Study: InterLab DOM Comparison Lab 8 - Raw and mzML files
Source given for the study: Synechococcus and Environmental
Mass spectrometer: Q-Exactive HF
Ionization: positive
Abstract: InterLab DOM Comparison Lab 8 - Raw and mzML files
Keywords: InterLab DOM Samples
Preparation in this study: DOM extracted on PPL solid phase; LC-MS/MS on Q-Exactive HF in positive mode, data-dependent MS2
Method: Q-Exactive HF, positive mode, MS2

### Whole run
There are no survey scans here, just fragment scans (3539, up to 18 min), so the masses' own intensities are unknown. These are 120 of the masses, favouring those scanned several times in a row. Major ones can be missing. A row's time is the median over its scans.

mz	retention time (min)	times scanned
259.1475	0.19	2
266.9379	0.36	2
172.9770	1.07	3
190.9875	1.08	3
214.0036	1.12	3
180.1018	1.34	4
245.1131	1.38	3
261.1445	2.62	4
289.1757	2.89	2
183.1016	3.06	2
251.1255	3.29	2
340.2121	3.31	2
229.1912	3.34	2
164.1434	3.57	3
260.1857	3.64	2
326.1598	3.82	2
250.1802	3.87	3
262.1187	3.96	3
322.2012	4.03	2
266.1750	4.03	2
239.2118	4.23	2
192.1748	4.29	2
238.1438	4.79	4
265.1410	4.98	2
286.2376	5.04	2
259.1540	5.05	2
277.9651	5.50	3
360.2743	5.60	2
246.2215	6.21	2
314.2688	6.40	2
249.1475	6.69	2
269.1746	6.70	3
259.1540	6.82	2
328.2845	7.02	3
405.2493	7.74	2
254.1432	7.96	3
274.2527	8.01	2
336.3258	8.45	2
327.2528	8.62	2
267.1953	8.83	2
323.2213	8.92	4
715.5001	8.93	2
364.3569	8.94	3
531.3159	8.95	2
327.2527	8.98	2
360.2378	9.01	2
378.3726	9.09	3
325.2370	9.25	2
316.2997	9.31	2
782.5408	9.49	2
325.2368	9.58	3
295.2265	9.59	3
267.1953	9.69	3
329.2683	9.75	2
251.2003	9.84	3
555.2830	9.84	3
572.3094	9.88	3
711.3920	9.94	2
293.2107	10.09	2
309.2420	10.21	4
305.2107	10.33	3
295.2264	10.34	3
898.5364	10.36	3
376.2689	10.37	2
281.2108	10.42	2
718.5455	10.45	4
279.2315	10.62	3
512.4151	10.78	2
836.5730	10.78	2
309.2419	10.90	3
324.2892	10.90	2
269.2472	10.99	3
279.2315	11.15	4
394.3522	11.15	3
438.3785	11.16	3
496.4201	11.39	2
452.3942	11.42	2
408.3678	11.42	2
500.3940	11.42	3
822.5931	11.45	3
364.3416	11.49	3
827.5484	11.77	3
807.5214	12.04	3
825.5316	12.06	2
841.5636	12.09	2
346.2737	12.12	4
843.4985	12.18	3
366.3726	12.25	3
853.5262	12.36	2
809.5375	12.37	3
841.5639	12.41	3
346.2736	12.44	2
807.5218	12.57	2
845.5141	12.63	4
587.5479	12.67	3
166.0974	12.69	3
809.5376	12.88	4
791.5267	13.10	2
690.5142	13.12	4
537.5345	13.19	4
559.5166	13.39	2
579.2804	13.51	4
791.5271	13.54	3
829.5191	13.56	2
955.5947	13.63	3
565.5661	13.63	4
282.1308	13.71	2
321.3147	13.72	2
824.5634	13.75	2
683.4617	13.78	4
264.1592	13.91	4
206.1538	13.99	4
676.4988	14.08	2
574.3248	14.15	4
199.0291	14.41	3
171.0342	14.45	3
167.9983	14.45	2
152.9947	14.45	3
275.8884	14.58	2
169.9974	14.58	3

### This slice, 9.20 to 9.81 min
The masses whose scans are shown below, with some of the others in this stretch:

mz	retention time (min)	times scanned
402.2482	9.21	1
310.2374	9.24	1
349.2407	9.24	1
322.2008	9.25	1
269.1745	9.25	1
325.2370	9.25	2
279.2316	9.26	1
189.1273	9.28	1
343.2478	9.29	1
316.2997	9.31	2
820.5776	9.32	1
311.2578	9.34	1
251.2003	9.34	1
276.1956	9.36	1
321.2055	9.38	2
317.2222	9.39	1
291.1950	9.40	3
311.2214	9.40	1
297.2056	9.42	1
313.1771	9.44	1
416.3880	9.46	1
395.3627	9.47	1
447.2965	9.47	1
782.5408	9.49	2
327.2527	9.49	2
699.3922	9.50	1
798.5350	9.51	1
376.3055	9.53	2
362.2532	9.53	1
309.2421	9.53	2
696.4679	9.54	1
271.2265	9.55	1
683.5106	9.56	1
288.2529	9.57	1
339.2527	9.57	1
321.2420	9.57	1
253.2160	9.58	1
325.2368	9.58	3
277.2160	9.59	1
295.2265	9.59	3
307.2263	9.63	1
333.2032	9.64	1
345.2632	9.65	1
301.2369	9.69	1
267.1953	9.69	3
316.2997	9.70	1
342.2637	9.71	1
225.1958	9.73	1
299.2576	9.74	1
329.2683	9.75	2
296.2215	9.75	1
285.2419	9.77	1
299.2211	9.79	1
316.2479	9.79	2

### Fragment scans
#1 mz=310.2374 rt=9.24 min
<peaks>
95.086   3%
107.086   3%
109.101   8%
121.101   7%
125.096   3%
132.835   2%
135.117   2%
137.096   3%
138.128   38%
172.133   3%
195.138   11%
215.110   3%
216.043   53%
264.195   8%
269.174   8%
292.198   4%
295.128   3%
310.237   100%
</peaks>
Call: Ion formula probably C18H32NO3+.

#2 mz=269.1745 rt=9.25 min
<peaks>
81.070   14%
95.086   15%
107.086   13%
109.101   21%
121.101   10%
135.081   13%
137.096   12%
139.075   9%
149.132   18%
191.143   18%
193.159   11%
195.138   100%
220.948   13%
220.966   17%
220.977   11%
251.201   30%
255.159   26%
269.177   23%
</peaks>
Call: Ion C15H25O4+, likely [M+H]+ of C15H24O4; structure open. Estimated probability 0.86.
Annotated peaks: 81.070 = C6H9+ (loss of C9H16O4) | 95.086 = C7H11+ (loss of C8H14O4) | 107.086 = C8H11+ (loss of C7H14O4) | 109.101 = C8H13+ (loss of C7H12O4) | 121.101 = C9H13+ (loss of C6H12O4) | 135.081 = C9H11O+ (loss of C6H14O3) | 137.096 = C9H13O+ (loss of C6H12O3) | 139.075 = C8H11O2+ (loss of C7H14O2) | 149.132 = C11H17+ (loss of C4H8O4) | 191.143 = C13H19O+ (loss of C2H6O3) | 193.159 = C13H21O+ (loss of C2H4O3) | 195.138 = C12H19O2+ (loss of C3H6O2) | 255.159 = C14H23O4+ (loss of CH2) | 269.177 = C15H25O4+ (precursor)

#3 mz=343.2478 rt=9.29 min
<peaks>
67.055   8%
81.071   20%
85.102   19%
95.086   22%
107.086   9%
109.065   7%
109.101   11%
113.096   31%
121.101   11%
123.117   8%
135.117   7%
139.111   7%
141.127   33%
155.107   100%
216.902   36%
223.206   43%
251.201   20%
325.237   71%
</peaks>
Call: A weak lead: MG 16:2;O, C19H34O5, [M+H]+. Estimated probability 0.55.
Annotated peaks: 67.055 = C5H7+ | 81.071 = C6H9+ | 85.102 = C6H13+ | 95.086 = C7H11+ | 107.086 = C8H11+ | 109.065 = C7H9O+ | 109.101 = C8H13+ | 113.096 = C7H13O+ | 121.101 = C9H13+ | 123.117 = C9H15+ | 135.117 = C10H15+ | 139.111 = C9H15O+ | 141.127 = C9H17O+ | 155.107 = C9H15O2+ (loss of C10H20O3) | 223.206 = C15H27O+ (loss of C4H8O4) | 251.201 = C16H27O2+ (loss of C3H8O3) | 325.237 = C19H33O4+ (loss of H2O)

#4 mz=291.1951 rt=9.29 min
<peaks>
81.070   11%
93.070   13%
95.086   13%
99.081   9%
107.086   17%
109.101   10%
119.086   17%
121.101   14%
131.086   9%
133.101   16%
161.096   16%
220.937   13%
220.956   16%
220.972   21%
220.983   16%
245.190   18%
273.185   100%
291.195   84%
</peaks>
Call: Ion formula C18H27O3+; adduct and structure open. Estimated probability 1.00.
Annotated peaks: 81.070 = C6H9+ | 93.070 = C7H9+ (loss of C11H18O3) | 95.086 = C7H11+ (loss of C11H16O3) | 99.081 = C6H11O+ (loss of C12H16O2) | 107.086 = C8H11+ (loss of C10H16O3) | 109.101 = C8H13+ (loss of C10H14O3) | 119.086 = C9H11+ (loss of C9H16O3) | 121.101 = C9H13+ (loss of C9H14O3) | 131.086 = C10H11+ (loss of C8H16O3) | 133.101 = C10H13+ (loss of C8H14O3) | 161.096 = C11H13O+ (loss of C7H14O2) | 245.190 = C17H25O+ (loss of CH2O2) | 273.185 = C18H25O2+ (loss of H2O) | 291.195 = C18H27O3+ (precursor)

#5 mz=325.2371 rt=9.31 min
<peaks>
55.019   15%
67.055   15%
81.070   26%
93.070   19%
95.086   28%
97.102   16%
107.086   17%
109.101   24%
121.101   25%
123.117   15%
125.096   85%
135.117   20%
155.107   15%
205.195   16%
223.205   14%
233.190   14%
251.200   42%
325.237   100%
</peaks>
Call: Comes out with scan 3, and together they fit one molecule, C19H34O5, as [M+H]+ there and [M+H-H2O]+ here. So this ion is probably C19H33O4+.
Annotated peaks: 55.019 = C3H3O+ | 67.055 = C5H7+ | 81.070 = C6H9+ | 93.070 = C7H9+ | 95.086 = C7H11+ | 97.102 = C7H13+ | 107.086 = C8H11+ | 109.101 = C8H13+ | 121.101 = C9H13+ | 123.117 = C9H15+ | 125.096 = C8H13O+ | 135.117 = C10H15+ (loss of C9H18O4) | 155.107 = C9H15O2+ (loss of C10H18O2) | 205.195 = C15H25+ (loss of C4H8O4) | 223.205 = C15H27O+ (loss of C4H6O3) | 233.190 = C16H25O+ (loss of C3H8O3) | 251.200 = C16H27O2+ (loss of C3H6O2) | 325.237 = C19H33O4+ (precursor)

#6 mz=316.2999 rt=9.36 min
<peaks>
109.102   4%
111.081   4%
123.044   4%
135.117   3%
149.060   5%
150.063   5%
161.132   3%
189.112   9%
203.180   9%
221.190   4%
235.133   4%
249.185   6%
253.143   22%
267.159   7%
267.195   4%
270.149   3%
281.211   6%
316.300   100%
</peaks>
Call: Unassigned.

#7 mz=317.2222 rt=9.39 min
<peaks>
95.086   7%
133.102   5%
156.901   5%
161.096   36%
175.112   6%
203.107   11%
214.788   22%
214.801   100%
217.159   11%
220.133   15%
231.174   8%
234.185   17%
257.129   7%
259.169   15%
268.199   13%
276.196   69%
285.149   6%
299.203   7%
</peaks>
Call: Ion formula C19H29N2O2+; adduct and structure open. Another ion of the same compound would help confirm this. Estimated probability 0.93.
Annotated peaks: 95.086 = C7H11+ | 133.102 = C10H13+ (loss of C9H16N2O2) | 161.096 = C11H13O+ (loss of C8H16N2O) | 175.112 = C12H15O+ (loss of C7H14N2O) | 203.107 = C13H15O2+ (loss of C6H14N2) | 217.159 = C15H21O+ (loss of C4H8N2O) | 220.133 = C13H18NO2+ (loss of C6H11N) | 231.174 = C16H23O+ (loss of C3H6N2O) | 259.169 = C17H23O2+ (loss of C2H6N2) | 276.196 = C17H26NO2+ (loss of C2H3N)

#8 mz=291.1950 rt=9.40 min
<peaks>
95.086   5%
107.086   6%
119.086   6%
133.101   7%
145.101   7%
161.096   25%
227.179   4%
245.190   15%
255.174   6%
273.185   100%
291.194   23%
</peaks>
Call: Ion formula C18H27O3+; adduct and structure open. Estimated probability 1.00.
Annotated peaks: 95.086 = C7H11+ (loss of C11H16O3) | 107.086 = C8H11+ (loss of C10H16O3) | 119.086 = C9H11+ (loss of C9H16O3) | 133.101 = C10H13+ (loss of C8H14O3) | 145.101 = C11H13+ (loss of C7H14O3) | 161.096 = C11H13O+ (loss of C7H14O2) | 227.179 = C17H23+ (loss of CH2O2 + H2O) | 245.190 = C17H25O+ (loss of CH2O2) | 255.174 = C18H23O+ (loss of 2 H2O) | 273.185 = C18H25O2+ (loss of H2O) | 291.194 = C18H27O3+ (precursor)

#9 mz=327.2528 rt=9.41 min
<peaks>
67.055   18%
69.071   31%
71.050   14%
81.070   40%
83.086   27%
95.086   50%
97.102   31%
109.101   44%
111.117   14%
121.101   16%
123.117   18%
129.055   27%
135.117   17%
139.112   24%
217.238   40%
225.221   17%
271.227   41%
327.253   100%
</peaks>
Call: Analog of MG 18:1; mass difference -30.0470, -C2H6. That gives C19H34O4 ([M+H]+). Treat the relationship as a lead only.
Annotated peaks: 67.055 = C5H7+ | 69.071 = C5H9+ | 71.050 = C4H7O+ | 81.070 = C6H9+ | 83.086 = C6H11+ | 95.086 = C7H11+ | 97.102 = C7H13+ | 109.101 = C8H13+ | 111.117 = C8H15+ | 121.101 = C9H13+ | 123.117 = C9H15+ | 129.055 = C6H9O3+ (loss of C13H26O) | 135.117 = C10H15+ (loss of C9H20O4) | 139.112 = C9H15O+ (loss of C10H20O3) | 327.253 = C19H35O4+ (precursor)

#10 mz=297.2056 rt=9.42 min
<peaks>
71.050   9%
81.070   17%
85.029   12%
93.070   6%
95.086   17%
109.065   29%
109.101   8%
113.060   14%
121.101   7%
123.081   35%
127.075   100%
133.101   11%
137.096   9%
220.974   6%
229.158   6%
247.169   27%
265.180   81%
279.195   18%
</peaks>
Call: Ion formula probably C17H29O4+. Estimated probability 0.82.
Annotated peaks: 71.050 = C4H7O+ | 81.070 = C6H9+ | 85.029 = C4H5O2+ | 93.070 = C7H9+ | 95.086 = C7H11+ | 109.065 = C7H9O+ (loss of C10H20O3) | 109.101 = C8H13+ (loss of C9H16O4) | 113.060 = C6H9O2+ (loss of C11H20O2) | 121.101 = C9H13+ (loss of C8H16O4) | 123.081 = C8H11O+ (loss of C9H18O3) | 127.075 = C7H11O2+ (loss of C10H18O2) | 133.101 = C10H13+ (loss of C7H16O4) | 137.096 = C9H13O+ (loss of C8H16O3) | 229.158 = C16H21O+ | 247.169 = C16H23O2+ | 265.180 = C16H25O3+ (loss of CH4O) | 279.195 = C17H27O3+ (loss of H2O)

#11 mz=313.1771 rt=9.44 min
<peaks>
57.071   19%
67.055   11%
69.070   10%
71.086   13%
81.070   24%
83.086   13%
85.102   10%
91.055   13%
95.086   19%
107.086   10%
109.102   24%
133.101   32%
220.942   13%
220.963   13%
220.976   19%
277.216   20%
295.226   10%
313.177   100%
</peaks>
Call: Ion formula C18H26NaO3+; adduct and structure open. Another ion of the same compound would help confirm this. Estimated probability 0.95.
Annotated peaks: 57.071 = C4H9+ | 67.055 = C5H7+ | 69.070 = C5H9+ | 71.086 = C5H11+ | 81.070 = C6H9+ | 83.086 = C6H11+ | 85.102 = C6H13+ | 91.055 = C7H7+ | 95.086 = C7H11+ | 107.086 = C8H11+ | 109.102 = C8H13+ | 133.101 = C10H13+ (loss of C8H13NaO3) | 313.177 = C18H26NaO3+ (precursor)

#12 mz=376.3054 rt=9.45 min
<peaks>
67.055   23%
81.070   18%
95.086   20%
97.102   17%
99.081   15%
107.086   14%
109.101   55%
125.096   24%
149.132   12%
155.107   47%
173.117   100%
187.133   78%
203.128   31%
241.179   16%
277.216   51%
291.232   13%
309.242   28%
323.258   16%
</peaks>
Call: Ion C20H42NO5+, likely [M+NH4]+ of C20H38O5; structure open. Estimated probability 0.96. Class: Fatty Acyls.
Annotated peaks: 67.055 = C5H7+ | 81.070 = C6H9+ | 95.086 = C7H11+ | 97.102 = C7H13+ | 99.081 = C6H11O+ | 107.086 = C8H11+ | 109.101 = C8H13+ | 125.096 = C8H13O+ | 149.132 = C11H17+ | 155.107 = C9H15O2+ | 173.117 = C9H17O3+ | 187.133 = C10H19O3+ (loss of C10H23NO2) | 203.128 = C10H19O4+ (loss of C10H23NO) | 277.216 = C18H29O2+ | 291.232 = C19H31O2+ | 309.242 = C19H33O3+

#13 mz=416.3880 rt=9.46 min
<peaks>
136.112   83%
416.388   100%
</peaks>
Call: Ion C28H50NO+, likely [M+H]+ of C28H49NO; structure open. Estimated probability 0.79. Class: Benzene and substituted derivatives.
Structure candidates for C28H49NO [M+H]+, most likely first: CCCCCCCCCCCCCCCCCCC(=O)Nc1ccc(CCC)cc1 (in silico), p=0.14 | not listed, p=0.86
Annotated peaks: 136.112 = C9H14N+ | 416.388 = C28H50NO+ (precursor)

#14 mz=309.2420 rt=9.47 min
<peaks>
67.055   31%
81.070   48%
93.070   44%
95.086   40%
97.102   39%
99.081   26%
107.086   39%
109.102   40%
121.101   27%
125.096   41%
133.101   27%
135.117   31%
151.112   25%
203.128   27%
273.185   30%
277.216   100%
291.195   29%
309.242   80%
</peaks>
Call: Elutes with scan 9, and together they fit one molecule, C19H34O4, as [M+H]+ there and [M+H-H2O]+ here. The ion is then C19H33O3+.
Annotated peaks: 67.055 = C5H7+ | 81.070 = C6H9+ | 93.070 = C7H9+ | 95.086 = C7H11+ | 97.102 = C7H13+ | 99.081 = C6H11O+ | 107.086 = C8H11+ | 109.102 = C8H13+ | 121.101 = C9H13+ (loss of C10H20O3) | 125.096 = C8H13O+ (loss of C11H20O2) | 133.101 = C10H13+ (loss of C9H20O3) | 135.117 = C10H15+ (loss of C9H18O3) | 151.112 = C10H15O+ (loss of C9H18O2) | 277.216 = C18H29O2+ (loss of CH4O) | 309.242 = C19H33O3+ (precursor)

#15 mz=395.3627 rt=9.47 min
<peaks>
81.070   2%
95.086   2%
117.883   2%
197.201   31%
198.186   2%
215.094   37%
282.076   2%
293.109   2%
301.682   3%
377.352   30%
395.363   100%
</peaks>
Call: Ion formula probably C24H47N2O2+. Estimated probability 0.86.
Annotated peaks: 81.070 = C6H9+ | 95.086 = C7H11+ | 197.201 = C12H25N2+ (loss of C12H22O2) | 198.186 = C12H24NO+ (loss of C12H23NO) | 377.352 = C24H45N2O+ (loss of H2O) | 395.363 = C24H47N2O2+ (precursor)

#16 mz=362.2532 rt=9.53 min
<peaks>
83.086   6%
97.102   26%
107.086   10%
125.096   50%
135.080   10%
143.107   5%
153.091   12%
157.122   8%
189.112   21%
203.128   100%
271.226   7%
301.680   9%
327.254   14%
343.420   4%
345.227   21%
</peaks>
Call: Ion formula C18H36NO6+; adduct and structure open. Estimated probability 0.97. Class: Fatty Acyls.
Annotated peaks: 83.086 = C6H11+ | 97.102 = C7H13+ | 107.086 = C8H11+ | 125.096 = C8H13O+ | 135.080 = C9H11O+ | 143.107 = C8H15O2+ | 153.091 = C9H13O2+ | 157.122 = C9H17O2+ | 189.112 = C9H17O4+ (loss of C9H19NO2) | 203.128 = C10H19O4+ (loss of C8H17NO2) | 271.226 = C16H31O3+ (loss of C2H5NO3) | 345.227 = C18H33O6+ (loss of NH3)

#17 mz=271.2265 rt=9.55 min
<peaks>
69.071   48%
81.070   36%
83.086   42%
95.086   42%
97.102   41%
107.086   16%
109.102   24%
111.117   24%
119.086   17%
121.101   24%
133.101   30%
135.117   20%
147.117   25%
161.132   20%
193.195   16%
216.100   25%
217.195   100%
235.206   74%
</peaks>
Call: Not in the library, but it fragments like 16-hydroxypalmitic acid (O=C(O)CCCCCCCCCCCCCCCO) offset by -2.0157 = -H2. So [M+H]+ of C16H30O3. Reads as two fewer hydrogens (one more ring or double bond). The link is tentative.
Annotated peaks: 69.071 = C5H9+ | 81.070 = C6H9+ (loss of C10H22O3) | 83.086 = C6H11+ (loss of C10H20O3) | 95.086 = C7H11+ (loss of C9H20O3) | 97.102 = C7H13+ (loss of C9H18O3) | 107.086 = C8H11+ | 109.102 = C8H13+ (loss of C8H18O3) | 111.117 = C8H15+ (loss of C8H16O3) | 119.086 = C9H11+ | 121.101 = C9H13+ | 133.101 = C10H13+ | 135.117 = C10H15+ | 147.117 = C11H15+ | 193.195 = C14H25+ (loss of C2H6O3) | 217.195 = C16H25+ (loss of 3 H2O) | 235.206 = C16H27O+ (loss of 2 H2O)

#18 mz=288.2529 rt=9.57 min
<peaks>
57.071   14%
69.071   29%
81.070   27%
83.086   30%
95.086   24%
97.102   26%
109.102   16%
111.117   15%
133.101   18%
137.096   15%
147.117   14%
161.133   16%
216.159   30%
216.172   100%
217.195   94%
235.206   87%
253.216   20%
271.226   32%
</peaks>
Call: Comes out with scan 17, and together they fit one molecule, C16H30O3, as [M+H]+ there and [M+NH4]+ here. That would make the ion C16H34NO3+.
Annotated peaks: 57.071 = C4H9+ | 69.071 = C5H9+ | 81.070 = C6H9+ | 83.086 = C6H11+ | 95.086 = C7H11+ | 97.102 = C7H13+ (loss of C9H21NO3) | 109.102 = C8H13+ | 111.117 = C8H15+ (loss of C8H19NO3) | 133.101 = C10H13+ | 137.096 = C9H13O+ | 147.117 = C11H15+ | 217.195 = C16H25+ | 235.206 = C16H27O+ (loss of 2 H2O + NH3) | 253.216 = C16H29O2+ (loss of H2O + NH3)

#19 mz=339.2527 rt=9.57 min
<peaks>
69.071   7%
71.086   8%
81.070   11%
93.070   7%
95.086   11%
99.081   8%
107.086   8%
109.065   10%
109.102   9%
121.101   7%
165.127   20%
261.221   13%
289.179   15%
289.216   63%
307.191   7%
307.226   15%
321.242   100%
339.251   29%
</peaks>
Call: Ion C20H35O4+, likely [M+H]+ of C20H34O4; structure open. Estimated probability 0.94.
Annotated peaks: 69.071 = C5H9+ | 71.086 = C5H11+ | 81.070 = C6H9+ | 93.070 = C7H9+ | 95.086 = C7H11+ | 99.081 = C6H11O+ | 107.086 = C8H11+ | 109.065 = C7H9O+ | 109.102 = C8H13+ | 121.101 = C9H13+ | 165.127 = C11H17O+ (loss of C9H18O3) | 261.221 = C18H29O+ (loss of C2H6O3) | 289.216 = C19H29O2+ | 321.242 = C20H33O3+ (loss of H2O) | 339.251 = C20H35O4+ (precursor)

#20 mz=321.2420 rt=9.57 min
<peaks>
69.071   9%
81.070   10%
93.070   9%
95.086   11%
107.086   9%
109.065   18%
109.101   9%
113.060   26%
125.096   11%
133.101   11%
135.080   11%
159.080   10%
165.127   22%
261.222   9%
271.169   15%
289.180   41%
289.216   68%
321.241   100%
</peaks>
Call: Elutes with scan 19, and together they fit one molecule, C20H34O4, as [M+H]+ there and [M+H-H2O]+ here. So this ion is probably C20H33O3+.
Annotated peaks: 69.071 = C5H9+ | 81.070 = C6H9+ | 93.070 = C7H9+ | 95.086 = C7H11+ | 107.086 = C8H11+ | 109.065 = C7H9O+ | 109.101 = C8H13+ | 113.060 = C6H9O2+ | 125.096 = C8H13O+ (loss of C12H20O2) | 133.101 = C10H13+ (loss of C10H20O3) | 135.080 = C9H11O+ (loss of C11H22O2) | 159.080 = C11H11O+ | 165.127 = C11H17O+ (loss of C9H16O2) | 261.222 = C18H29O+ (loss of C2H4O2) | 321.241 = C20H33O3+ (precursor)

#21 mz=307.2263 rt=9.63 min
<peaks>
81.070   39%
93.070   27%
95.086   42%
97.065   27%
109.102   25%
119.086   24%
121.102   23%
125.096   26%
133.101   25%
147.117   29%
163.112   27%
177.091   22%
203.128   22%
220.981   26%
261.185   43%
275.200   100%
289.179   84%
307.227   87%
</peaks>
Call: Ion formula C19H31O3+; adduct and structure open. Estimated probability 1.00.
Annotated peaks: 81.070 = C6H9+ | 93.070 = C7H9+ | 95.086 = C7H11+ | 97.065 = C6H9O+ | 109.102 = C8H13+ (loss of C11H18O3) | 119.086 = C9H11+ (loss of C10H20O3) | 121.102 = C9H13+ (loss of C10H18O3) | 125.096 = C8H13O+ (loss of C11H18O2) | 133.101 = C10H13+ (loss of C9H18O3) | 147.117 = C11H15+ (loss of C8H16O3) | 163.112 = C11H15O+ (loss of C8H16O2) | 177.091 = C11H13O2+ (loss of C8H18O) | 261.185 = C17H25O2+ (loss of C2H6O) | 275.200 = C18H27O2+ (loss of CH4O) | 307.227 = C19H31O3+ (precursor)

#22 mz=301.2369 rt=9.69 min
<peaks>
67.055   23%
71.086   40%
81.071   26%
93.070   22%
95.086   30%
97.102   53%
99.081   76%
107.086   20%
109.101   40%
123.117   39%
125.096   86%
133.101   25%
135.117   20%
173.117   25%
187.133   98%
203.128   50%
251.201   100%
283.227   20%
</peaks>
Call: Ion C17H33O4+, likely [M+H]+ of C17H32O4; structure open. Estimated probability 0.95.
Annotated peaks: 67.055 = C5H7+ | 71.086 = C5H11+ | 81.071 = C6H9+ | 93.070 = C7H9+ | 95.086 = C7H11+ | 97.102 = C7H13+ | 99.081 = C6H11O+ | 107.086 = C8H11+ | 109.101 = C8H13+ (loss of C9H20O4) | 123.117 = C9H15+ (loss of C8H18O4) | 125.096 = C8H13O+ (loss of C9H20O3) | 133.101 = C10H13+ | 135.117 = C10H15+ | 173.117 = C9H17O3+ (loss of C8H16O) | 187.133 = C10H19O3+ (loss of C7H14O) | 203.128 = C10H19O4+ (loss of C7H14) | 251.201 = C16H27O2+ | 283.227 = C17H31O3+ (loss of H2O)

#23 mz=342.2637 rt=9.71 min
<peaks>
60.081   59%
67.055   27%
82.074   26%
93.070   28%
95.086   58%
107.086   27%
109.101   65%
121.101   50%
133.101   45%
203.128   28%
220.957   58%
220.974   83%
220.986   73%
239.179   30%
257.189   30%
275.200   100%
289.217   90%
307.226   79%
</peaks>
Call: Ion formula C19H36NO4+; adduct and structure open. Estimated probability 1.00.
Annotated peaks: 67.055 = C5H7+ | 93.070 = C7H9+ | 95.086 = C7H11+ | 107.086 = C8H11+ | 109.101 = C8H13+ | 121.101 = C9H13+ | 133.101 = C10H13+ | 203.128 = C10H19O4+ (loss of C9H17N) | 239.179 = C18H23+ | 275.200 = C18H27O2+ | 289.217 = C19H29O2+ (loss of 2 H2O + NH3)

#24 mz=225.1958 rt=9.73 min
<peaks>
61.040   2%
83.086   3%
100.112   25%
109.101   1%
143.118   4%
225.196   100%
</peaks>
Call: [M+H]+ of C13H24N2O: Dicyclohexylurea, O=C(NC1CCCCC1)NC1CCCCC1, or an isomer much like it. Estimated probability 0.95.
Structure candidates for C13H24N2O [M+H]+, most likely first: Dicyclohexylurea, O=C(NC1CCCCC1)NC1CCCCC1, p=0.48 | not listed, p=0.52
Annotated peaks: 83.086 = C6H11+ (loss of C7H14N2O) | 100.112 = C6H14N+ (loss of C7H11NO) | 109.101 = C8H13+ (loss of C5H12N2O) | 143.118 = C7H15N2O+ (loss of C6H10) | 225.196 = C13H25N2O+ (precursor)

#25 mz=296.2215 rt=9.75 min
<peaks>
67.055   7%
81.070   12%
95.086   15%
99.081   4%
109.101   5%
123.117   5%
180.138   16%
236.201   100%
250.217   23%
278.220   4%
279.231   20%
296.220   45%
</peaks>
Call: Ion formula C17H30NO3+; adduct and structure open. Estimated probability 0.99.
Annotated peaks: 67.055 = C5H7+ | 81.070 = C6H9+ | 95.086 = C7H11+ | 99.081 = C6H11O+ (loss of C11H19NO2) | 109.101 = C8H13+ (loss of C9H17NO3) | 123.117 = C9H15+ (loss of C8H15NO3) | 180.138 = C11H18NO+ (loss of C6H12O2) | 236.201 = C15H26NO+ (loss of C2H4O2) | 250.217 = C16H28NO+ (loss of CH2O2) | 296.220 = C17H30NO3+ (precursor)

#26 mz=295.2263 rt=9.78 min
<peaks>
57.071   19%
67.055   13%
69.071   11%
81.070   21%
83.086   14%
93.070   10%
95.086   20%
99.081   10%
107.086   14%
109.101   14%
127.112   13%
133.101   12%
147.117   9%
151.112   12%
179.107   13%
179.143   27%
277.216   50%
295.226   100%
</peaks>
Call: Ion formula C18H31O3+; adduct and structure open. Estimated probability 0.99.
Annotated peaks: 57.071 = C4H9+ | 67.055 = C5H7+ | 69.071 = C5H9+ | 81.070 = C6H9+ | 83.086 = C6H11+ | 93.070 = C7H9+ | 95.086 = C7H11+ | 99.081 = C6H11O+ (loss of C12H20O2) | 107.086 = C8H11+ (loss of C10H20O3) | 109.101 = C8H13+ (loss of C10H18O3) | 127.112 = C8H15O+ (loss of C10H16O2) | 133.101 = C10H13+ (loss of C8H18O3) | 147.117 = C11H15+ (loss of C7H16O3) | 151.112 = C10H15O+ (loss of C8H16O2) | 179.107 = C11H15O2+ (loss of C7H16O) | 179.143 = C12H19O+ (loss of C6H12O2) | 277.216 = C18H29O2+ (loss of H2O) | 295.226 = C18H31O3+ (precursor)

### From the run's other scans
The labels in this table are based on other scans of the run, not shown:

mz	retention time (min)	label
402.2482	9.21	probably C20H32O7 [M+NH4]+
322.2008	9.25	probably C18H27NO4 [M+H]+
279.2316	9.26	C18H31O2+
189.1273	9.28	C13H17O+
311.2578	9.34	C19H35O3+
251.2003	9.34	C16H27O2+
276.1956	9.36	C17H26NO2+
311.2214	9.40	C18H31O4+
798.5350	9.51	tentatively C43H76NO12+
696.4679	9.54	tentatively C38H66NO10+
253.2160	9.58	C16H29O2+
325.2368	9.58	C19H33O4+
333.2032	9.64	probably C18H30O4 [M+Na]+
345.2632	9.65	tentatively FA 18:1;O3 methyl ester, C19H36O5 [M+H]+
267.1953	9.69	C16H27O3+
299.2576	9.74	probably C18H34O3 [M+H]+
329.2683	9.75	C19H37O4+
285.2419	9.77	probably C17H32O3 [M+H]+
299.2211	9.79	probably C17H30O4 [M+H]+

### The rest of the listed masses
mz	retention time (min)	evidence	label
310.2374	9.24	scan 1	tentatively C18H32NO3+
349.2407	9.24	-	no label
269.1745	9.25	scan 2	probably C15H24O4 [M+H]+
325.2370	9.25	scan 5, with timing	probably [M+H-H2O]+ of the molecule that gives 343.2478 (tentatively MG 16:2;O)
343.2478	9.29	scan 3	tentatively MG 16:2;O, C19H34O5 [M+H]+
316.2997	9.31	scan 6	no label
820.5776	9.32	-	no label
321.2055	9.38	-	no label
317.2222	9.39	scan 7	probably C19H29N2O2+
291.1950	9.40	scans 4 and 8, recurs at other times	C18H27O3+ (perhaps background, or a peak's tail)
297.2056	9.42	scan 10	tentatively C17H29O4+
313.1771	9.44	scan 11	probably C18H26NaO3+
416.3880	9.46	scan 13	probably C28H49NO [M+H]+
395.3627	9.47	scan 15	tentatively C24H47N2O2+
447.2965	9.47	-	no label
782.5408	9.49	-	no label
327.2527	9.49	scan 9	probably C19H34O4 [M+H]+
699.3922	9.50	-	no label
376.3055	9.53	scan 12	probably C20H38O5 [M+NH4]+
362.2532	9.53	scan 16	C18H36NO6+
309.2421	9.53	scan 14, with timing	probably [M+H-H2O]+ of the molecule that gives 327.2527 (C19H34O4)
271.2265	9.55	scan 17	probably C16H30O3 [M+H]+
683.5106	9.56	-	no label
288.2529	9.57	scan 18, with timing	probably [M+NH4]+ of the molecule that gives 271.2265 (C16H30O3)
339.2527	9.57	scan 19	probably C20H34O4 [M+H]+
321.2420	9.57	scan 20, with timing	probably [M+H-H2O]+ of the molecule that gives 339.2527 (C20H34O4)
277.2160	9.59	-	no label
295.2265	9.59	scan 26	C18H31O3+
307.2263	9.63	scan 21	C19H31O3+
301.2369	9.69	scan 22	probably C17H32O4 [M+H]+
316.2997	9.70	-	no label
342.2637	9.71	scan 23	C19H36NO4+
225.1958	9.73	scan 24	Dicyclohexylurea or an isomer, C13H24N2O [M+H]+, usually a lab contaminant
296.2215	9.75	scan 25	C17H30NO3+
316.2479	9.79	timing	probably [M+NH4]+ of the molecule that gives 299.2211 (C17H30O4)

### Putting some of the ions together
- At 9.29 min, 2 masses probably come from one molecule, tentatively MG 16:2;O (C19H34O5): 343.2478 [M+H]+ and 325.2370 [M+H-H2O]+.
- At 9.49 min, 2 masses probably come from one molecule, C19H34O4: 327.2527 [M+H]+ and 309.2421 [M+H-H2O]+.
- At 9.55 min, 2 masses probably come from one molecule, C16H30O3: 271.2265 [M+H]+ and 288.2529 [M+NH4]+.
- At 9.57 min, 2 masses probably come from one molecule, C20H34O4: 339.2527 [M+H]+ and 321.2420 [M+H-H2O]+.
- At 9.79 min, 2 masses probably come from one molecule, C17H30O4: 299.2211 [M+H]+ and 316.2479 [M+NH4]+.